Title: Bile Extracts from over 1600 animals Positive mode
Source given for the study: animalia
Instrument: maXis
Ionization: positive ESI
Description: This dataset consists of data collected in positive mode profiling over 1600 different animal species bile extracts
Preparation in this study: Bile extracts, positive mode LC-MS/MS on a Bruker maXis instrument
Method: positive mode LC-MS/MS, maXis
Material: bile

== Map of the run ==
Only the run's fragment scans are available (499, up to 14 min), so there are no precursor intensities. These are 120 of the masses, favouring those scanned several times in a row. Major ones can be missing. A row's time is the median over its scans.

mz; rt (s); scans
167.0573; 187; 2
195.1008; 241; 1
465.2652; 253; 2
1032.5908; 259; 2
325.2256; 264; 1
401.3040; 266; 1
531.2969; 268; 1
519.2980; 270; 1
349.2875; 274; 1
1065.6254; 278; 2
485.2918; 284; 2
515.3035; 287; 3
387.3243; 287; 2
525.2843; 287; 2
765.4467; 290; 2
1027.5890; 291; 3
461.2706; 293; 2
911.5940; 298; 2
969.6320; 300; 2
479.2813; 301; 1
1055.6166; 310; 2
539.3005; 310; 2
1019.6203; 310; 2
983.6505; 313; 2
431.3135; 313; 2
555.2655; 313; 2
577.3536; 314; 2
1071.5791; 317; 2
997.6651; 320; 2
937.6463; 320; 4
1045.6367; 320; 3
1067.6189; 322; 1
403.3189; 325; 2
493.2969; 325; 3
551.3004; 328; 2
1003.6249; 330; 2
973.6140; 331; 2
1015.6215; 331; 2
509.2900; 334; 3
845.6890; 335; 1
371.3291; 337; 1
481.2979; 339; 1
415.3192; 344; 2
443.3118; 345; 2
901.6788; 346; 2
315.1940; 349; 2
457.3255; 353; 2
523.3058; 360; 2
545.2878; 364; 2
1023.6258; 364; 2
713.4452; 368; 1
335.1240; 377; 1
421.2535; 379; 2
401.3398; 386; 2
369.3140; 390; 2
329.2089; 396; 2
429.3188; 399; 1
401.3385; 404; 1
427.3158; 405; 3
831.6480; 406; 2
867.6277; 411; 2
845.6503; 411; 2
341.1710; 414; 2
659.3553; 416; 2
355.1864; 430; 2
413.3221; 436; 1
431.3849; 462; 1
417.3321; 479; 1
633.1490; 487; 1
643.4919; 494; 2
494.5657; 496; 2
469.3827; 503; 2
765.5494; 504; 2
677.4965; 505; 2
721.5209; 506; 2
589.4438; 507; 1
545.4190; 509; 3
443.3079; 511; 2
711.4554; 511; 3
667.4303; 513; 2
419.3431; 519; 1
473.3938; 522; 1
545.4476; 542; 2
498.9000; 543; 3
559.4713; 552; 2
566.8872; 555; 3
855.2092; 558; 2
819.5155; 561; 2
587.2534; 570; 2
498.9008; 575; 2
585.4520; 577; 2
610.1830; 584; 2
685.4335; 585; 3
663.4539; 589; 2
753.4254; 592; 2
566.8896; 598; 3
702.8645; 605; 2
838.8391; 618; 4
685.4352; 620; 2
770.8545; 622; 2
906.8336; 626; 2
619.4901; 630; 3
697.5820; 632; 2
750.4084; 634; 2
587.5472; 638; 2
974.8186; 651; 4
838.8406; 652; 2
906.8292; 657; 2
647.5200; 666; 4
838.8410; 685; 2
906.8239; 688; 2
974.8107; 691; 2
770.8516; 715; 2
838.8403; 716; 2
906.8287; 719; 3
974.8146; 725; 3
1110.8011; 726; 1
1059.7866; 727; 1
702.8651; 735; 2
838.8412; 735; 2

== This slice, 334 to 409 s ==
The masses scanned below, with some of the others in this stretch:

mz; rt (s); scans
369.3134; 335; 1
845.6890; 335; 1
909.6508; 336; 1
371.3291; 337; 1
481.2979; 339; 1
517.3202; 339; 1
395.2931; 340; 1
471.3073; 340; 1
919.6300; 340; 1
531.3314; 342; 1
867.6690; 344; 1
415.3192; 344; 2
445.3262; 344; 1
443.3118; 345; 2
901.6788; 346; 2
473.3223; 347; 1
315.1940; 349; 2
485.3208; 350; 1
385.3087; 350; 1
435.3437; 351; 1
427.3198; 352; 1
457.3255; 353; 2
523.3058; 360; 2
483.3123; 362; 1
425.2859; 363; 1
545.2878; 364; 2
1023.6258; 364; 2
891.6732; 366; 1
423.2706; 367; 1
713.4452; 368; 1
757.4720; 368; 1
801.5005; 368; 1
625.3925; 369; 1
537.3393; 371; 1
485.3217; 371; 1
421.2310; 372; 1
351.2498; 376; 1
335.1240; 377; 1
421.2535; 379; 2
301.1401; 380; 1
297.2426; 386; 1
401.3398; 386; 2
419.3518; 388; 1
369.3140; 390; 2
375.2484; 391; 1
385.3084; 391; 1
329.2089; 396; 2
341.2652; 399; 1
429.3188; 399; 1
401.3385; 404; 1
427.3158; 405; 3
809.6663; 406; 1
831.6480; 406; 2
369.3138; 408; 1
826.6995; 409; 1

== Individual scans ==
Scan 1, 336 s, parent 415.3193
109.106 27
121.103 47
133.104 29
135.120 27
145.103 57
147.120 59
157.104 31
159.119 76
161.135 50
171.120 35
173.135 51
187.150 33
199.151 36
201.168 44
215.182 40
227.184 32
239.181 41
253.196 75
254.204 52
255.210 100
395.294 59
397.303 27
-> Composition C27H43O3+; not identified further. Some main peaks are unassigned, so the spectrum may be mixed.

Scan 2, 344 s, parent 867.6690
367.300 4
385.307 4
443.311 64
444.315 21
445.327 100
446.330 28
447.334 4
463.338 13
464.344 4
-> Ion C52H92NaO8+, likely [2M+Na]+ of C26H46O4; structure open. This ion alone may not settle the call. (p = 0.80)

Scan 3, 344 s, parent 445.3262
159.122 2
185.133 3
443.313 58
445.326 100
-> Elutes with scan 2, and the two masses fit one molecule, C26H46O4, as [2M+Na]+ there and [M+Na]+ here. From this scan alone: Ion formula probably C28H45O4+. A better scan would help confirm this.

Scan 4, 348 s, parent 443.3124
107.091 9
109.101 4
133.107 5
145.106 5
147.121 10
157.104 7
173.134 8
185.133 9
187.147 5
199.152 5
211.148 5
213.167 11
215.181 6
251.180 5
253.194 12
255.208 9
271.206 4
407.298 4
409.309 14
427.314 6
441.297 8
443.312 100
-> Ion formula probably C28H43O4+. A better scan would help confirm this.

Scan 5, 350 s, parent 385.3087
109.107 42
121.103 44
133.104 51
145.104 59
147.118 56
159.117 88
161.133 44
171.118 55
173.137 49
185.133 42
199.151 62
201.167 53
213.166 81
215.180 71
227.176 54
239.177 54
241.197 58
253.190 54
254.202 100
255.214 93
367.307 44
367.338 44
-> Composition C26H41O2+; not identified further. A better scan would help confirm this. Some main peaks are unassigned, so the spectrum may be mixed.

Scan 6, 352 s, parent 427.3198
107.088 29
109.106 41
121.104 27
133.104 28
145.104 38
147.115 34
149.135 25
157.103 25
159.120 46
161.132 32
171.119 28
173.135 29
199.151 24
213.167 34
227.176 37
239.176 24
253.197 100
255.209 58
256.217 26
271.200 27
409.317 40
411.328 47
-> Composition C28H43O3+; not identified further. Some main peaks are unassigned, so the spectrum may be mixed.

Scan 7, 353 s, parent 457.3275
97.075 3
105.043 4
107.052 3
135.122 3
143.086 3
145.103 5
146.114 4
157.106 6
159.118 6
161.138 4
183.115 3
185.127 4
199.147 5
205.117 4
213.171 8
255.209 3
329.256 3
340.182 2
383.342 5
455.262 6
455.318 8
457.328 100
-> Composition C29H45O4+; not identified further. A better scan would help confirm this.

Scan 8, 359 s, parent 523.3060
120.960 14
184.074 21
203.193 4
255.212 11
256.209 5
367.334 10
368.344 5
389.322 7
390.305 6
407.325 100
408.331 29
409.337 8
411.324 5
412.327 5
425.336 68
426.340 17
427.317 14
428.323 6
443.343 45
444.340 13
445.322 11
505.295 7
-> Ion C27H48NaO6S+, likely [M+Na]+ of C27H48O6S; structure open. Some main peaks are unassigned, so the spectrum may be mixed.

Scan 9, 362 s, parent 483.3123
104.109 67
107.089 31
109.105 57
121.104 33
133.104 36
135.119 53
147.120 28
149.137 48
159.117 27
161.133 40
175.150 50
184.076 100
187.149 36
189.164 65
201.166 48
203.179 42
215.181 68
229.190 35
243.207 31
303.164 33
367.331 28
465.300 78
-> Neutral losses: H2O to 465.300. Low-mass fragments fit 161.133 C12H17+, 159.117 C12H15+.

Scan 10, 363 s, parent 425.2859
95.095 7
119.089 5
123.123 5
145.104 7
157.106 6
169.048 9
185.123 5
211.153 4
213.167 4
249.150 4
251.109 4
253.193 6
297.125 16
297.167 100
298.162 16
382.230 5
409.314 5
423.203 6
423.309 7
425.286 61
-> Ion formula probably C22H42NaO6+. (p = 0.66)

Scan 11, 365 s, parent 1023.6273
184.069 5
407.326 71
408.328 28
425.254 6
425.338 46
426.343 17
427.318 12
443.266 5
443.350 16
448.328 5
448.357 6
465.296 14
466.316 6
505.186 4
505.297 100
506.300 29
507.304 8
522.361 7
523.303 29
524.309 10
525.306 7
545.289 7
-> Elutes with scan 8, and the two masses fit one molecule, C27H48O6S, as [M+Na]+ there and [2M+Na]+ here. So this ion is probably C54H96NaO12S2+.

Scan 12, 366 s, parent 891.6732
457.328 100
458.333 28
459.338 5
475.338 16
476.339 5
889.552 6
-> Ion formula probably C54H92NaO8+. A better scan would help confirm this. (p = 0.72)

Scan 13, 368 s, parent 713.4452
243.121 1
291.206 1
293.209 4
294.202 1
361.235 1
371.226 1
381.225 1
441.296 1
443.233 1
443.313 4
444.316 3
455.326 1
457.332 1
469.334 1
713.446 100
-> Ion C36H66NaO12+, likely [M+Na]+ of C36H66O12; structure open. This ion alone may not settle the call. (p = 0.81)

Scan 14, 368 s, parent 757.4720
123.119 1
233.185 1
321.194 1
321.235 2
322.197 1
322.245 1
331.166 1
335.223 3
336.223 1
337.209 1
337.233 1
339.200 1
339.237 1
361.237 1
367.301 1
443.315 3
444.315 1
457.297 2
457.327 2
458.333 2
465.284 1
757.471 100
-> Tentatively CC(C)(C)CC(C)(C)c1ccc(OCCOCCOCCOCCOCCOCCOCCOCCOCCOCCOCCOCCO)cc1 or a related isomer (C38H70O13, [M+Na]+). This ion alone may not settle the call. (p = 0.50)

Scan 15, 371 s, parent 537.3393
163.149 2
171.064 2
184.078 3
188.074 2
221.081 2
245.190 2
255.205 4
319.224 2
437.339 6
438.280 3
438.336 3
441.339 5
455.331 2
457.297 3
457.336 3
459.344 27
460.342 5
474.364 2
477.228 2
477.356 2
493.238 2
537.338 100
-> [M+Na]+ of C28H50O8, probably CC(C)(C)CC(C)(C)c1ccc(OCCOCCOCCOCCOCCOCCOCCO)cc1. (p = 0.70) Class: Benzene and substituted derivatives. This ion alone may not settle the call.

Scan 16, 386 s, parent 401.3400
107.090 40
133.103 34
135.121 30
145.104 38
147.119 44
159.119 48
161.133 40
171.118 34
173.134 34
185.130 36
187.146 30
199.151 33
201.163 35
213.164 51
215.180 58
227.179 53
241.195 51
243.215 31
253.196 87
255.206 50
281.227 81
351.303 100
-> Composition C27H45O2+; not identified further. Some main peaks are unassigned, so the spectrum may be mixed.

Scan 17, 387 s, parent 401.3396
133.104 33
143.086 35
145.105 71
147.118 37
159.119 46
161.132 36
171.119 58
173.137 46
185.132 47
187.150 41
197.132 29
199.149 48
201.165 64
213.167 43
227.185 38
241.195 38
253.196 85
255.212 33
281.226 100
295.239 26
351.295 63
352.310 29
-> Composition C27H45O2+; not identified further. Some main peaks are unassigned, so the spectrum may be mixed.

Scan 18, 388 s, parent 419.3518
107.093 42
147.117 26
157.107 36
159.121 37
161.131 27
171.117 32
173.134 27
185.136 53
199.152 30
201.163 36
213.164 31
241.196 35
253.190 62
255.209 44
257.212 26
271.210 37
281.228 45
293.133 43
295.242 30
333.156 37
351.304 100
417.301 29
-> Tentatively 5beta-cholestane-3alpha,7alpha,12alpha,26-tetrol, CC(CO)CCCC(C)C1CCC2C3C(O)CC4CC(O)CCC4(C)C3CC(O)C12C or a related isomer (C27H48O4, [M+H-H2O]+).

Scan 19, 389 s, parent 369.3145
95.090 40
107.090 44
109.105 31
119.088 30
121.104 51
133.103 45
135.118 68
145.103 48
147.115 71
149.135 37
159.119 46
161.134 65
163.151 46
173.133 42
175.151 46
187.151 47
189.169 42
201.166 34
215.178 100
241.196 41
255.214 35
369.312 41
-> Composition C26H41O+; not identified further. A better scan would help confirm this. Some main peaks are unassigned, so the spectrum may be mixed.

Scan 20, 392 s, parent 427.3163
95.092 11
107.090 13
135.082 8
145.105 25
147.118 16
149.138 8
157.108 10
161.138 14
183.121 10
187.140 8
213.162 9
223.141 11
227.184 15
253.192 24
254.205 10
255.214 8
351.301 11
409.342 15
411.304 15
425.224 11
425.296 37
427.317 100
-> Ion formula probably C28H43O3+. A better scan would help confirm this. Some main peaks are unassigned, so the spectrum may be mixed.

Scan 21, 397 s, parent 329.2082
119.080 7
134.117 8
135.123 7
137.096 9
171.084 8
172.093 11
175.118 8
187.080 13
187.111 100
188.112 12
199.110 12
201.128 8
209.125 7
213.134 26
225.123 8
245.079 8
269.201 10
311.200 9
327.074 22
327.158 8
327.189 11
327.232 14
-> Ion C21H29O3+, likely [M+H]+ of C21H28O3; structure open. A better scan would help confirm this. (p = 0.75).
Ranked candidates for C21H28O3 [M+H]+:
methyl 7-oxodehydroabietate, COC(=O)C1(C)CCCC2(C)c3ccc(C(C)C)cc3C(=O)CC12: 0.17
COC(=O)C1(C)CCCC2(C)c3cc(O)c(C(C)C)cc3C=CC12: 0.07
CCC1(C(=O)O)CCCC2(C)c3ccc(C(C)C)cc3C(=O)CC12: 0.03
other: 0.73

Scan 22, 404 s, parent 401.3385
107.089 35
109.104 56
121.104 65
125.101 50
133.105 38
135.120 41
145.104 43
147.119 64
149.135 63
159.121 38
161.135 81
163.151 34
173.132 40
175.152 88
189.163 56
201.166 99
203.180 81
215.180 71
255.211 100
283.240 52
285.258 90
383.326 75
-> Neutral losses: H2O to 383.326. Composition C27H45O2+; not identified further. A better scan would help confirm this. Some main peaks are unassigned, so the spectrum may be mixed.

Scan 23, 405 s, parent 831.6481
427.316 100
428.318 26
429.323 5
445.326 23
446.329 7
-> Ion formula probably C52H88NaO6+. (p = 0.72)

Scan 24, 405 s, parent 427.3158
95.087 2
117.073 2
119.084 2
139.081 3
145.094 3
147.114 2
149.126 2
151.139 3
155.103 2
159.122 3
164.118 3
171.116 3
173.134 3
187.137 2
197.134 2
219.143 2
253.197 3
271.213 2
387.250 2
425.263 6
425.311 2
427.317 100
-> Ion formula probably C28H43O3+. A better scan would help confirm this.

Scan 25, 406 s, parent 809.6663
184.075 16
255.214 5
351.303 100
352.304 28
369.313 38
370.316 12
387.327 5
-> Ion formula probably C52H89O6+. This ion alone may not settle the call. (p = 0.71)

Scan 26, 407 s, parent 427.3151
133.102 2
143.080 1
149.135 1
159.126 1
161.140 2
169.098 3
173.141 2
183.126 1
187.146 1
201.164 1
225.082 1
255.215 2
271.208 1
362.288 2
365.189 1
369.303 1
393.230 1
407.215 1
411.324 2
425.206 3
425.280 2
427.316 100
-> Ion formula probably C28H43O3+. A better scan would help confirm this.

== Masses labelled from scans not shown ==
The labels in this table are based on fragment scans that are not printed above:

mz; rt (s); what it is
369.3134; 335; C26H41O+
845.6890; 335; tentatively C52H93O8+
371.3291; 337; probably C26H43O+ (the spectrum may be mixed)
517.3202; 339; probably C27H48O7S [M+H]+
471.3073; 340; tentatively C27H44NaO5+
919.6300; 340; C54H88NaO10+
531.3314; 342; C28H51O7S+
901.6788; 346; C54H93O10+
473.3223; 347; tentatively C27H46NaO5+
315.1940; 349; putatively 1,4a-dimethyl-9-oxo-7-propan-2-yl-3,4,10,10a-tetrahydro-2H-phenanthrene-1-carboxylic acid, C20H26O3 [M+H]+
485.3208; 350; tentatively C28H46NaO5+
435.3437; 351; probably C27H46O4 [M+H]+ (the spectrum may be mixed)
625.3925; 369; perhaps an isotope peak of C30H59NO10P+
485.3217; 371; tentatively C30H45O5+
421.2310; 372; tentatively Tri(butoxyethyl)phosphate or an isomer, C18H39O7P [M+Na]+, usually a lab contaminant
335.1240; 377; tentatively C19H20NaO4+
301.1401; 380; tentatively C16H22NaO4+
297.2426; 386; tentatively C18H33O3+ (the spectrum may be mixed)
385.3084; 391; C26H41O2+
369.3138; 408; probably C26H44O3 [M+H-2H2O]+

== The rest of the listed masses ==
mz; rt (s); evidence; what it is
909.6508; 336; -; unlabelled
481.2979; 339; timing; probably [M+H-2H2O]+ of the molecule that gives 517.3202 (C27H48O7S)
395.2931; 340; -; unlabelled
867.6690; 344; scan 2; probably C26H46O4 [2M+Na]+
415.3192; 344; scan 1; probably C27H43O3+ (the spectrum may be mixed)
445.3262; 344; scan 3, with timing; tentatively C28H45O4+, though it may just be [M+Na]+ of the molecule that gives 867.6690 (C26H46O4)
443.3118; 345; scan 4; tentatively C28H43O4+
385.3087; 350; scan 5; probably C26H41O2+ (the spectrum may be mixed)
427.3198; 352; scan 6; probably C28H43O3+ (the spectrum may be mixed)
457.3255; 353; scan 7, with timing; probably C29H45O4+, though it may just be [M+Na]+ of the molecule that gives 435.3437 (C27H46O4)
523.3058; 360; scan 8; probably C27H48O6S [M+Na]+ (the spectrum may be mixed)
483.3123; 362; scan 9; unlabelled
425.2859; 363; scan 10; tentatively C22H42NaO6+
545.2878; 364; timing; probably [M+2Na-H]+ of the molecule that gives 523.3058 (C27H48O6S)
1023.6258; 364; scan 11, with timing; probably [2M+Na]+ of the molecule that gives 523.3058 (C27H48O6S)
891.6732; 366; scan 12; tentatively C54H92NaO8+
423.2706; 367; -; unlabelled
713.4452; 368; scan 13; probably C36H66O12 [M+Na]+
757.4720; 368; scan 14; tentatively CC(C)(C)CC(C)(C)c1ccc(OCCOCCOCCOCCOCCOCCOCCOCCOCCOCCOCCOCCO)cc1 or an isomer, C38H70O13 [M+Na]+, usually a lab contaminant
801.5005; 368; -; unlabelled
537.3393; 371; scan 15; likely CC(C)(C)CC(C)(C)c1ccc(OCCOCCOCCOCCOCCOCCOCCO)cc1, C28H50O8 [M+Na]+, usually a lab contaminant
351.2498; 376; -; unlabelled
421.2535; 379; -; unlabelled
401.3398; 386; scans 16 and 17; probably C27H45O2+ (the spectrum may be mixed)
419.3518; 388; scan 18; tentatively 5beta-cholestane-3alpha,7alpha,12alpha,26-tetrol or an isomer, C27H48O4 [M+H-H2O]+
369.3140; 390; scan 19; probably C26H41O+ (the spectrum may be mixed)
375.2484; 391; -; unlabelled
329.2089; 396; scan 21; probably C21H28O3 [M+H]+
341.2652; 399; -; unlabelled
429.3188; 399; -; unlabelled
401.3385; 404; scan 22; probably C27H45O2+ (the spectrum may be mixed)
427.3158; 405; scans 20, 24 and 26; tentatively C28H43O3+ (the spectrum may be mixed)
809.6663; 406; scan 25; tentatively C52H89O6+
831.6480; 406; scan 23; tentatively C52H88NaO6+
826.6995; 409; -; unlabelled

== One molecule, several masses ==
- At 339 s, 2 masses probably come from one molecule, C27H48O7S: 517.3202 [M+H]+ and 481.2979 [M+H-2H2O]+.
- At 360 s, 3 masses probably come from one molecule, C27H48O6S: 523.3058 [M+Na]+, 545.2878 [M+2Na-H]+ and 1023.6258 [2M+Na]+.